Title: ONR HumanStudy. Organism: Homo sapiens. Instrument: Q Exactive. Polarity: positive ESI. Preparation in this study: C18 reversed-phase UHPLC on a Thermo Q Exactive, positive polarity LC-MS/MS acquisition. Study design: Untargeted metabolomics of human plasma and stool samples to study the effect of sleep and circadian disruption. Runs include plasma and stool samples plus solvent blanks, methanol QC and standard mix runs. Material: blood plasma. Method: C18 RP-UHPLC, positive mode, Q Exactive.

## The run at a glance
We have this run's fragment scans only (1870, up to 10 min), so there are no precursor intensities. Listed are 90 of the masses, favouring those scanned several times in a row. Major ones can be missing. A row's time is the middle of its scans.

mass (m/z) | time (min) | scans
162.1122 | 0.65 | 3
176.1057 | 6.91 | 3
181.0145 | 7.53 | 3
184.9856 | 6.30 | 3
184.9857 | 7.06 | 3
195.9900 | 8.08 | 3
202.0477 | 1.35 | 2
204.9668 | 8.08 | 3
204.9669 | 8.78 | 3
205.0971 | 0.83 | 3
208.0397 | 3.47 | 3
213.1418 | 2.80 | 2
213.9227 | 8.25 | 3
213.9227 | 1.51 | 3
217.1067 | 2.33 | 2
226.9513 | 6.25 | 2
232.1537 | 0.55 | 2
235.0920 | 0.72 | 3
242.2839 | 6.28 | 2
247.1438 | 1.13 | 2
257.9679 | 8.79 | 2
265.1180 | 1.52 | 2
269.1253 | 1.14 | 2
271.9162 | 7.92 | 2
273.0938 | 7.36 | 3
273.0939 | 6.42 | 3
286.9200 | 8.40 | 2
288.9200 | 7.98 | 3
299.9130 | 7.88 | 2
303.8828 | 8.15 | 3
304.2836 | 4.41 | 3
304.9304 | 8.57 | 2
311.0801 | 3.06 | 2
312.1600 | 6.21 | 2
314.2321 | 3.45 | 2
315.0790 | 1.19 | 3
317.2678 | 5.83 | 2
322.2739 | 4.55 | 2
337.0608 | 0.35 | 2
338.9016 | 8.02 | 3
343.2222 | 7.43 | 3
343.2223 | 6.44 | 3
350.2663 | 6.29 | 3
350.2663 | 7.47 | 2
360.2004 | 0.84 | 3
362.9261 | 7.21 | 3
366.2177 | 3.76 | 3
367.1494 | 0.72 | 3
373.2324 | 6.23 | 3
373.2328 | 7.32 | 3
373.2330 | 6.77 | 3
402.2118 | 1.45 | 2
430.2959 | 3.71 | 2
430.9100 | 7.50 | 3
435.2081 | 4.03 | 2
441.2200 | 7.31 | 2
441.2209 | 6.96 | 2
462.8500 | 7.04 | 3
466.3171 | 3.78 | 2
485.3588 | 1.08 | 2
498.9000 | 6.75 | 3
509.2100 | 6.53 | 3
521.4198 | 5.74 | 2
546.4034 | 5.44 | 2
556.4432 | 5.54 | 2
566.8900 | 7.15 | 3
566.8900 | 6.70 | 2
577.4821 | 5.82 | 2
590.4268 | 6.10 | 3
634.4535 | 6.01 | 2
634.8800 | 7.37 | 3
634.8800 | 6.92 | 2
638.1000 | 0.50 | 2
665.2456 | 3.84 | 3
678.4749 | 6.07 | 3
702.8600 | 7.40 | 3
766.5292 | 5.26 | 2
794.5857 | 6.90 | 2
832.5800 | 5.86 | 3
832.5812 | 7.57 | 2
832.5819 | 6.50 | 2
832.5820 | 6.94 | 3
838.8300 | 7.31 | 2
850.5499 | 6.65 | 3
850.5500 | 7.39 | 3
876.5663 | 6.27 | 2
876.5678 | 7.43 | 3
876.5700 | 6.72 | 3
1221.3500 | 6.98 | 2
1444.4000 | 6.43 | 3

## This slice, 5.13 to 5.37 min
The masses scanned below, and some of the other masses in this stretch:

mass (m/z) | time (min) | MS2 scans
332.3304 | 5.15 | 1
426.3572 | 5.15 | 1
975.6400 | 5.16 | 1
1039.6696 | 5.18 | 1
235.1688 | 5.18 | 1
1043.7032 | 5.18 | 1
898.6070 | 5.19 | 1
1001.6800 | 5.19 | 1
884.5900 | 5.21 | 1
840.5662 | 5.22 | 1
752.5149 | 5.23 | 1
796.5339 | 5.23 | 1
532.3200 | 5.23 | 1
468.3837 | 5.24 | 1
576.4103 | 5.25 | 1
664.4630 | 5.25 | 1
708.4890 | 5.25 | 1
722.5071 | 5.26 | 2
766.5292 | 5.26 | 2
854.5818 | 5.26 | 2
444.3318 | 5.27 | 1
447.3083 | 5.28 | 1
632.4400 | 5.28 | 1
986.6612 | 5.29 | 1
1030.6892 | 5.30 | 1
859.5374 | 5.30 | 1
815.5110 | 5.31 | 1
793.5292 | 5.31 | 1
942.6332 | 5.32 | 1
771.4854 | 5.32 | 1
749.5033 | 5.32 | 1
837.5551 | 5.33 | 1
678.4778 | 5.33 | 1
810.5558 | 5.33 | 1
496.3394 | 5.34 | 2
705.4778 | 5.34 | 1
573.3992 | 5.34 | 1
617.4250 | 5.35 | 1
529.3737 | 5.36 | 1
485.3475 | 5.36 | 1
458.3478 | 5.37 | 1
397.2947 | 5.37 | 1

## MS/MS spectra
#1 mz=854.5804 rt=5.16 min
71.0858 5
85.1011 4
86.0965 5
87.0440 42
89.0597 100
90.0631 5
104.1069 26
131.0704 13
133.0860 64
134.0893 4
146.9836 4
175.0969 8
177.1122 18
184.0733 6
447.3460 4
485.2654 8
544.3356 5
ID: Composition C43H84NO15+; not identified further.
Peak formulas, by exact mass:
71.0858 C5H11+
85.1011 C6H13+
87.0440 C4H7O2+
89.0597 C4H9O2+
131.0704 C6H11O3+
133.0860 C6H13O3+
175.0969 C8H15O4+
177.1122 C8H17O4+
447.3460 C28H47O4+
544.3356 C24H50NO12+

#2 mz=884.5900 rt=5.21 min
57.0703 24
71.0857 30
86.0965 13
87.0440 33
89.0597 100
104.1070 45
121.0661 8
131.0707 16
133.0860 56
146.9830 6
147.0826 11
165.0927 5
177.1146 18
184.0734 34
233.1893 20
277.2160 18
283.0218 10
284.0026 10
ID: By mass alone: 131.0707 C6H11O3+, 104.1070 C5H14NO+, 89.0597 C4H9O2+, 87.0440 C4H7O2+, 86.0965 C5H12N+, 71.0857 C5H11+, 57.0703 C4H9+.

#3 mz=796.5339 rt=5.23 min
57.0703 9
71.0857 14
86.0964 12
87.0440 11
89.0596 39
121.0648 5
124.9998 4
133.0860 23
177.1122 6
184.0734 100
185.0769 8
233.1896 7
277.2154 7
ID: By mass alone: 89.0596 C4H9O2+, 87.0440 C4H7O2+, 86.0964 C5H12N+, 71.0857 C5H11+, 57.0703 C4H9+.

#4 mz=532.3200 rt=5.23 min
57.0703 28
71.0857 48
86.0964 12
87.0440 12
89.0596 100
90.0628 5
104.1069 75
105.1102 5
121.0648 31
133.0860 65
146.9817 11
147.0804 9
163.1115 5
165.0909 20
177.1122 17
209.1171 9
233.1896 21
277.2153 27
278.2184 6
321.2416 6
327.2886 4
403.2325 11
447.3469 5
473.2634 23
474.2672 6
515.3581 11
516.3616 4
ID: By mass alone: 104.1069 C5H14NO+, 89.0596 C4H9O2+, 87.0440 C4H7O2+, 86.0964 C5H12N+, 71.0857 C5H11+, 57.0703 C4H9+.

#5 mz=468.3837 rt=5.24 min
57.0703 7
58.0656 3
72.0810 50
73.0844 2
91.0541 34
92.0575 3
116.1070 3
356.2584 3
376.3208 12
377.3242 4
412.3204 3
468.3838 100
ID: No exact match. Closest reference: UNII-NJX1653L36, Cc1cc(C(C)(C)CC(C)(C)C)ccc1OCCOCC[N+](C)(C)Cc1ccccc1 ([M]+ 426.3367), shifted by +42.0470 (+C3H6). 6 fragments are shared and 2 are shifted. Ion formula C31H50NO2+. The formula is firmer than the structure.
Peak formulas, by exact mass:
57.0703 C4H9+
58.0656 C3H8N+
72.0810 C4H10N+
91.0541 C7H7+
376.3208 C24H42NO2+
468.3838 precursor

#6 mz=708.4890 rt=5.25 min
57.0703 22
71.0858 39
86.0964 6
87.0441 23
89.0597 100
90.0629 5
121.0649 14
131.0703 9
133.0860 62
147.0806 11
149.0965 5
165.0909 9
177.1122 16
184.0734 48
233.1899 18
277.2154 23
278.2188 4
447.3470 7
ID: By mass alone: 89.0597 C4H9O2+, 87.0441 C4H7O2+, 86.0964 C5H12N+, 71.0858 C5H11+, 57.0703 C4H9+.

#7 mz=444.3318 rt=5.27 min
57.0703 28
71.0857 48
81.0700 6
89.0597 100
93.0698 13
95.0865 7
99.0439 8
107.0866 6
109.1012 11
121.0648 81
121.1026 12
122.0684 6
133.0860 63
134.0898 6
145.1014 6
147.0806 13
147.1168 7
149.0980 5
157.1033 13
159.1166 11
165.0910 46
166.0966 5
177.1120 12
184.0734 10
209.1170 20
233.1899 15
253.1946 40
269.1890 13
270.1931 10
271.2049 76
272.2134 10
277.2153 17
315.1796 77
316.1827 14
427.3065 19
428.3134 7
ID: Ion formula probably C24H46NO6+.
Candidates for C24H42O6 [M+NH4]+, with the chance of each:
13% CC(C)(C)CC(C)(C)c1ccc(OCCOCCOCCOCCOCCO)cc1
87% other
Peak formulas, by exact mass:
57.0703 C4H9+
71.0857 C5H11+
81.0700 C6H9+
93.0698 C7H9+
95.0865 C7H11+
99.0439 C5H7O2+
107.0866 C8H11+
109.1012 C8H13+
121.0648 C8H9O+
145.1014 C11H13+
147.0806 C10H11O+
147.1168 C11H15+
159.1166 C12H15+
165.0910 C10H13O2+
209.1170 C12H17O3+
233.1899 C16H25O+
315.1796 C16H27O6+
427.3065 C24H43O6+

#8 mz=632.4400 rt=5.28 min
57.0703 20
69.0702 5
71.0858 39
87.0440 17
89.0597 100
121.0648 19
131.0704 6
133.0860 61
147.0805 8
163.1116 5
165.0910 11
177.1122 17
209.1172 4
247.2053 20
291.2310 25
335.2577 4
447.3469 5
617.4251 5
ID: C33H62NO10+; most likely C33H58O10 as [M+NH4]+. No structure assigned.
Peak formulas, by exact mass:
57.0703 C4H9+
69.0702 C5H9+
71.0858 C5H11+
87.0440 C4H7O2+
89.0597 C4H9O2+
121.0648 C8H9O+
131.0704 C6H11O3+
133.0860 C6H13O3+
147.0805 C10H11O+
163.1116 C11H15O+
165.0910 C10H13O2+
177.1122 C8H17O4+
209.1172 C12H17O3+
247.2053 C17H27O+
291.2310 C19H31O2+
335.2577 C21H35O3+

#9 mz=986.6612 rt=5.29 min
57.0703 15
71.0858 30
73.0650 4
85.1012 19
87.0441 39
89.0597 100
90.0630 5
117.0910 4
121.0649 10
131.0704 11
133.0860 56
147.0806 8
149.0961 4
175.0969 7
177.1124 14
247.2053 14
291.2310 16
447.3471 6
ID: Tentatively CCCCCCCCCc1ccc(OCCOCCOCCOCCOCCOCCOCCOCCOCCOCCOCCOCCOCCOCCOCCOCCOCCO)cc1 or a related isomer (C49H92O18, [M+NH4]+).
Candidates for C49H92O18 [M+NH4]+, with the chance of each:
37% CCCCCCCCCc1ccc(OCCOCCOCCOCCOCCOCCOCCOCCOCCOCCOCCOCCOCCOCCOCCOCCOCCO)cc1
8% CCCCCCC(C)(C)c1ccc(OCCOCCOCCOCCOCCOCCOCCOCCOCCOCCOCCOCCOCCOCCOCCOCCOCCO)cc1
7% CCCCCC(C)(CC)c1ccc(OCCOCCOCCOCCOCCOCCOCCOCCOCCOCCOCCOCCOCCOCCOCCOCCOCCO)cc1
48% other
Peak formulas, by exact mass:
57.0703 C4H9+
71.0858 C5H11+
73.0650 C4H9O+
85.1012 C6H13+
87.0441 C4H7O2+
89.0597 C4H9O2+
117.0910 C6H13O2+
121.0649 C8H9O+
131.0704 C6H11O3+
133.0860 C6H13O3+
147.0806 C10H11O+
149.0961 C10H13O+
175.0969 C8H15O4+
177.1124 C8H17O4+
247.2053 C17H27O+
291.2310 C19H31O2+
447.3471 C28H47O4+

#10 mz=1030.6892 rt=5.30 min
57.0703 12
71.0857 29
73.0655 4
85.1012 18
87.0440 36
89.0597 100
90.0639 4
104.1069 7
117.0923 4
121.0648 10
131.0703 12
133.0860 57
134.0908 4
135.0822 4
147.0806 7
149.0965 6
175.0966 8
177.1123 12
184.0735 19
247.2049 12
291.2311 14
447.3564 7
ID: Likely CCCCCCCCCc1ccc(OCCOCCOCCOCCOCCOCCOCCOCCOCCOCCOCCOCCOCCOCCOCCOCCOCCOCCO)cc1 (C51H96O19, [M+NH4]+).
Candidates for C51H96O19 [M+NH4]+, with the chance of each:
73% CCCCCCCCCc1ccc(OCCOCCOCCOCCOCCOCCOCCOCCOCCOCCOCCOCCOCCOCCOCCOCCOCCOCCO)cc1
27% other
Peak formulas, by exact mass:
57.0703 C4H9+ (*CCCC)
71.0857 C5H11+ (*CCCCC)
73.0655 C4H9O+
85.1012 C6H13+ (*CCCCCC)
87.0440 C4H7O2+
89.0597 C4H9O2+ (*CCOCCO)
121.0648 C8H9O+
131.0703 C6H11O3+
133.0860 C6H13O3+ (*CCOCCOCCO)
147.0806 C10H11O+
149.0965 C10H13O+
175.0966 C8H15O4+
177.1123 C8H17O4+ (*CCOCCOCCOCCO)
247.2049 C17H27O+ (*CCOc1ccc(CCCCCCCCC)cc1)
291.2311 C19H31O2+ (*CCOCCOc1ccc(CCCCCCCCC)cc1)

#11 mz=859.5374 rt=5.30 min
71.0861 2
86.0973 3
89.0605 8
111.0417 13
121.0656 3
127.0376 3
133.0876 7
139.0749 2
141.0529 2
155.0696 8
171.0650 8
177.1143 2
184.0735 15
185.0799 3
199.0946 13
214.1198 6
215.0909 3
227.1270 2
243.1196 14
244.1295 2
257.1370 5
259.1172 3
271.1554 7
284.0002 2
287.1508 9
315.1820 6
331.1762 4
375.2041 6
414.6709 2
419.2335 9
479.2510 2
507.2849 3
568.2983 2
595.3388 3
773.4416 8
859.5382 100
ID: By mass alone: 121.0656 C8H9O+, 89.0605 C4H9O2+, 86.0973 C5H12N+, 71.0861 C5H11+.

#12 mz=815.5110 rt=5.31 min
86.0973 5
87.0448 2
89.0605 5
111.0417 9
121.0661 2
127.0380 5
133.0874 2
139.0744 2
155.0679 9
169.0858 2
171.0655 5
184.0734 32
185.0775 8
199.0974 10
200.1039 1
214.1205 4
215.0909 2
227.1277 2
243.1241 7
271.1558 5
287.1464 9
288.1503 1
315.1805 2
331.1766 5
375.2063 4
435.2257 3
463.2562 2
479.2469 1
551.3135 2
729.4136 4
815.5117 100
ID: By mass alone: 89.0605 C4H9O2+, 87.0448 C4H7O2+, 86.0973 C5H12N+.

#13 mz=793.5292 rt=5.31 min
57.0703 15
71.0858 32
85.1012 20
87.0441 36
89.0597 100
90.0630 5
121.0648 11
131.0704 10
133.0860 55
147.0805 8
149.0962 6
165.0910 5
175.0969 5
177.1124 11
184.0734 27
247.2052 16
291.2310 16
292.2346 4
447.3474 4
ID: Tentatively CCCCCCCCCc1ccc(OCCOCCOCCOCCOCCOCCOCCOCCOCCOCCOCCOCCOCCO)cc1 or a related isomer (C41H76O14, [M+H]+). Likely class: Phenol ethers.
Candidates for C41H76O14 [M+H]+, with the chance of each:
31% CCCCCCCCCc1ccc(OCCOCCOCCOCCOCCOCCOCCOCCOCCOCCOCCOCCOCCO)cc1
5% CCC(C)CCC(CC)c1ccc(OCCOCCOCCOCCOCCOCCOCCOCCOCCOCCOCCOCCOCCO)cc1
3% CCCCCCC(C)(C)c1ccc(OCCOCCOCCOCCOCCOCCOCCOCCOCCOCCOCCOCCOCCO)cc1
61% other
Peak formulas, by exact mass:
57.0703 C4H9+
71.0858 C5H11+
85.1012 C6H13+
87.0441 C4H7O2+
89.0597 C4H9O2+
121.0648 C8H9O+
131.0704 C6H11O3+
133.0860 C6H13O3+
147.0805 C10H11O+
149.0962 C10H13O+
165.0910 C10H13O2+
175.0969 C8H15O4+
177.1124 C8H17O4+
247.2052 C17H27O+
291.2310 C19H31O2+

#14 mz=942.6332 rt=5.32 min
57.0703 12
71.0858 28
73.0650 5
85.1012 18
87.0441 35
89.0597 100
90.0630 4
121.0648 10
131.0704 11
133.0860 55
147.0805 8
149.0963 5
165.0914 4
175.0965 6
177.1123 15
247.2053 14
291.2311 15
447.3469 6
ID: Tentatively CCCCCCCCCc1ccc(OCCOCCOCCOCCOCCOCCOCCOCCOCCOCCOCCOCCOCCOCCOCCOCCO)cc1 or a related isomer (C47H88O17, [M+NH4]+).
Candidates for C47H88O17 [M+NH4]+, with the chance of each:
37% CCCCCCCCCc1ccc(OCCOCCOCCOCCOCCOCCOCCOCCOCCOCCOCCOCCOCCOCCOCCOCCO)cc1
7% CCCCCCC(C)(C)c1ccc(OCCOCCOCCOCCOCCOCCOCCOCCOCCOCCOCCOCCOCCOCCOCCOCCO)cc1
6% CCCCCC(C)(CC)c1ccc(OCCOCCOCCOCCOCCOCCOCCOCCOCCOCCOCCOCCOCCOCCOCCOCCO)cc1
6% CCCC(C)(CC(C)C)c1ccc(OCCOCCOCCOCCOCCOCCOCCOCCOCCOCCOCCOCCOCCOCCOCCOCCO)cc1
44% other
Peak formulas, by exact mass:
57.0703 C4H9+
71.0858 C5H11+
73.0650 C4H9O+
85.1012 C6H13+
87.0441 C4H7O2+
89.0597 C4H9O2+
121.0648 C8H9O+
131.0704 C6H11O3+
133.0860 C6H13O3+
147.0805 C10H11O+
149.0963 C10H13O+
165.0914 C10H13O2+
175.0965 C8H15O4+
177.1123 C8H17O4+
247.2053 C17H27O+
291.2311 C19H31O2+
447.3469 C28H47O4+

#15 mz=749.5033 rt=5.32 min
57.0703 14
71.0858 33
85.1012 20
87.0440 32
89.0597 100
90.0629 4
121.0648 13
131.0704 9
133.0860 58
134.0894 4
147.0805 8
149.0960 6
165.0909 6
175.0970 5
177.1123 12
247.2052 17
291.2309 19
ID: Tentatively CCCCCCCCCc1ccc(OCCOCCOCCOCCOCCOCCOCCOCCOCCOCCOCCOCCO)cc1 or a related isomer (C39H72O13, [M+H]+).
Candidates for C39H72O13 [M+H]+, with the chance of each:
38% CCCCCCCCCc1ccc(OCCOCCOCCOCCOCCOCCOCCOCCOCCOCCOCCOCCO)cc1
62% other
Peak formulas, by exact mass:
57.0703 C4H9+
71.0858 C5H11+
85.1012 C6H13+
87.0440 C4H7O2+
89.0597 C4H9O2+
121.0648 C8H9O+
131.0704 C6H11O3+
133.0860 C6H13O3+
147.0805 C10H11O+
149.0960 C10H13O+
165.0909 C10H13O2+
175.0970 C8H15O4+
177.1123 C8H17O4+
247.2052 C17H27O+
291.2309 C19H31O2+

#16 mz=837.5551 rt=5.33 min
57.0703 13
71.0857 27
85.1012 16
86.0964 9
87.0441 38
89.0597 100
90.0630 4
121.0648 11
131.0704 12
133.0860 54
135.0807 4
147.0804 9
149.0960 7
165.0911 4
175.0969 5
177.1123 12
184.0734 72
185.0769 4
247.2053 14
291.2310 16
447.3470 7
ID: By mass alone: 89.0597 C4H9O2+, 87.0441 C4H7O2+, 86.0964 C5H12N+, 85.1012 C6H13+, 71.0857 C5H11+, 57.0703 C4H9+.

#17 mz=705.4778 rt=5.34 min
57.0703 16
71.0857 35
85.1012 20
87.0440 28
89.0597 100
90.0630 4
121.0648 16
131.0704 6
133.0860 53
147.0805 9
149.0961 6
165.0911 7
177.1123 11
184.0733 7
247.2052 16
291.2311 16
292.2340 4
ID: Tentatively CCCCCCCCCc1ccc(OCCOCCOCCOCCOCCOCCOCCOCCOCCOCCOCCO)cc1 or a related isomer (C37H68O12, [M+H]+). Likely class: Phenol ethers.
Candidates for C37H68O12 [M+H]+, with the chance of each:
30% CCCCCCCCCc1ccc(OCCOCCOCCOCCOCCOCCOCCOCCOCCOCCOCCO)cc1
70% other
Peak formulas, by exact mass:
57.0703 C4H9+
71.0857 C5H11+
85.1012 C6H13+
87.0440 C4H7O2+
89.0597 C4H9O2+
121.0648 C8H9O+
131.0704 C6H11O3+
133.0860 C6H13O3+
147.0805 C10H11O+
149.0961 C10H13O+
165.0911 C10H13O2+
177.1123 C8H17O4+
247.2052 C17H27O+
291.2311 C19H31O2+

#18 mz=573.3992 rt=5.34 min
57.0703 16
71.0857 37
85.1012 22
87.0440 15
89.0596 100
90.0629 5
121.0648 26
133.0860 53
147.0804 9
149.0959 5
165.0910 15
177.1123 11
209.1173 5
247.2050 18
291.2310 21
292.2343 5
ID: Tentatively CCCCCCCCCc1ccc(OCCOCCOCCOCCOCCOCCOCCOCCO)cc1 or a related isomer (C31H56O9, [M+H]+). Likely class: Phenol ethers.
Candidates for C31H56O9 [M+H]+, with the chance of each:
25% CCCCCCCCCc1ccc(OCCOCCOCCOCCOCCOCCOCCOCCO)cc1
6% CCCCCCC(C)(C)c1ccc(OCCOCCOCCOCCOCCOCCOCCOCCO)cc1
3% CCC(C)CCC(CC)c1ccc(OCCOCCOCCOCCOCCOCCOCCOCCO)cc1
66% other
Peak formulas, by exact mass:
57.0703 C4H9+
71.0857 C5H11+
85.1012 C6H13+
87.0440 C4H7O2+
121.0648 C8H9O+
147.0804 C10H11O+
149.0959 C10H13O+
165.0910 C10H13O2+
209.1173 C12H17O3+
247.2050 C17H27O+
291.2310 C19H31O2+

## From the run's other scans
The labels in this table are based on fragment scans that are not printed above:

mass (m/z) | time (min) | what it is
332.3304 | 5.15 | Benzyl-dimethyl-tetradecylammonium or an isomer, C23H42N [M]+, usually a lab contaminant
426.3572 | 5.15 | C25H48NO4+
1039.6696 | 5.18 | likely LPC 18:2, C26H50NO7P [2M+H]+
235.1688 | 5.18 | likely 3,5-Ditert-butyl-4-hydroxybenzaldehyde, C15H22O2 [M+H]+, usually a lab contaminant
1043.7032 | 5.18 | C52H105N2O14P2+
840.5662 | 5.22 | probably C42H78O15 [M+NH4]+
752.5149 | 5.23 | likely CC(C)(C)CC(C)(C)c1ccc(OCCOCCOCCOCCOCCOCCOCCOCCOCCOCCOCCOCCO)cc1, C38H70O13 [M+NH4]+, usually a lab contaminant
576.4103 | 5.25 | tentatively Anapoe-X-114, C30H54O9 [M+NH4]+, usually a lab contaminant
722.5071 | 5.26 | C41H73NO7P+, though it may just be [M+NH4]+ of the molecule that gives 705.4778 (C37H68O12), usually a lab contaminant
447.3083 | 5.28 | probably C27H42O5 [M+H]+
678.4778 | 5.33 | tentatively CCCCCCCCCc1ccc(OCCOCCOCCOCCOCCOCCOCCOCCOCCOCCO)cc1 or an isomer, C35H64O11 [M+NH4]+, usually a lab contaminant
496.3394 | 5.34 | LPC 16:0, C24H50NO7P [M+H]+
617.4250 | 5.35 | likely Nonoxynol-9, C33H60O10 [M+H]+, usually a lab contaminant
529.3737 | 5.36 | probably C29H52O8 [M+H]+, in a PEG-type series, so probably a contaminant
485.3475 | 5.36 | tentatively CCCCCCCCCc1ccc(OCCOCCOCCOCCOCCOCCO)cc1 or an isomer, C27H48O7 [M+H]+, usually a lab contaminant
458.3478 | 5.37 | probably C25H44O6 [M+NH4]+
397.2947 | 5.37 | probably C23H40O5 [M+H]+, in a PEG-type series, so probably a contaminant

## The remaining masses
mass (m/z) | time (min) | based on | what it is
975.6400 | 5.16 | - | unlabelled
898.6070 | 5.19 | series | probably an ethoxylated polymer, in a series with steps of C2H4O
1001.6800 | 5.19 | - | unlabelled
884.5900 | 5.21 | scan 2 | unlabelled
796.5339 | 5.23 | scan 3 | unlabelled
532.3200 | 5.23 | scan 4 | unlabelled
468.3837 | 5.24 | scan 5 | C31H50NO2+
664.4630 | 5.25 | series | probably an ethoxylated polymer, in a series with steps of C2H4O
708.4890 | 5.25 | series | probably an ethoxylated polymer, in a series with steps of C2H4O
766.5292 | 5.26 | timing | probably [M+NH4]+ of the molecule that gives 749.5033 (C39H72O13), usually a lab contaminant
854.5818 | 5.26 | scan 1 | C43H84NO15+, in a PEG-type series, so probably a contaminant
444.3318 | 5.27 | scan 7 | tentatively C24H46NO6+, in a PEG-type series, so probably a contaminant
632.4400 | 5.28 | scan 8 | probably C33H58O10 [M+NH4]+
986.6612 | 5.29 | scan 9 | tentatively CCCCCCCCCc1ccc(OCCOCCOCCOCCOCCOCCOCCOCCOCCOCCOCCOCCOCCOCCOCCOCCOCCO)cc1 or an isomer, C49H92O18 [M+NH4]+, usually a lab contaminant
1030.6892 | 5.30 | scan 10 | likely CCCCCCCCCc1ccc(OCCOCCOCCOCCOCCOCCOCCOCCOCCOCCOCCOCCOCCOCCOCCOCCOCCOCCO)cc1, C51H96O19 [M+NH4]+, usually a lab contaminant
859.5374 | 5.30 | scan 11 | unlabelled
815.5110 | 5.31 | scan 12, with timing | probably [M+Na]+ of the molecule that gives 793.5292 (C41H76O14), usually a lab contaminant
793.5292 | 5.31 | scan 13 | tentatively CCCCCCCCCc1ccc(OCCOCCOCCOCCOCCOCCOCCOCCOCCOCCOCCOCCOCCO)cc1 or an isomer, C41H76O14 [M+H]+, usually a lab contaminant
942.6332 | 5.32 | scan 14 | tentatively CCCCCCCCCc1ccc(OCCOCCOCCOCCOCCOCCOCCOCCOCCOCCOCCOCCOCCOCCOCCOCCO)cc1 or an isomer, C47H88O17 [M+NH4]+, usually a lab contaminant
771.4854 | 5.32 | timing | probably [M+Na]+ of the molecule that gives 749.5033 (C39H72O13), usually a lab contaminant
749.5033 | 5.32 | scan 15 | tentatively CCCCCCCCCc1ccc(OCCOCCOCCOCCOCCOCCOCCOCCOCCOCCOCCOCCO)cc1 or an isomer, C39H72O13 [M+H]+, usually a lab contaminant
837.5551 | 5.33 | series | probably an ethoxylated polymer, in a series with steps of C2H4O
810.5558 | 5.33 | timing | probably [M+NH4]+ of the molecule that gives 793.5292 (C41H76O14), usually a lab contaminant
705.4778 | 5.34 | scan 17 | tentatively CCCCCCCCCc1ccc(OCCOCCOCCOCCOCCOCCOCCOCCOCCOCCOCCO)cc1 or an isomer, C37H68O12 [M+H]+, usually a lab contaminant
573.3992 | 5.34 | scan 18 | tentatively CCCCCCCCCc1ccc(OCCOCCOCCOCCOCCOCCOCCOCCO)cc1 or an isomer, C31H56O9 [M+H]+, usually a lab contaminant

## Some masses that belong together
- At 5.31 min, 3 masses probably come from one molecule, tentatively CCCCCCCCCc1ccc(OCCOCCOCCOCCOCCOCCOCCOCCOCCOCCOCCOCCOCCO)cc1 or an isomer (C41H76O14), usually a lab contaminant: 793.5292 [M+H]+, 815.5110 [M+Na]+ and 810.5558 [M+NH4]+.
- At 5.32 min, 3 masses probably come from one molecule, tentatively CCCCCCCCCc1ccc(OCCOCCOCCOCCOCCOCCOCCOCCOCCOCCOCCOCCO)cc1 or an isomer (C39H72O13), usually a lab contaminant: 749.5033 [M+H]+, 771.4854 [M+Na]+ and 766.5292 [M+NH4]+.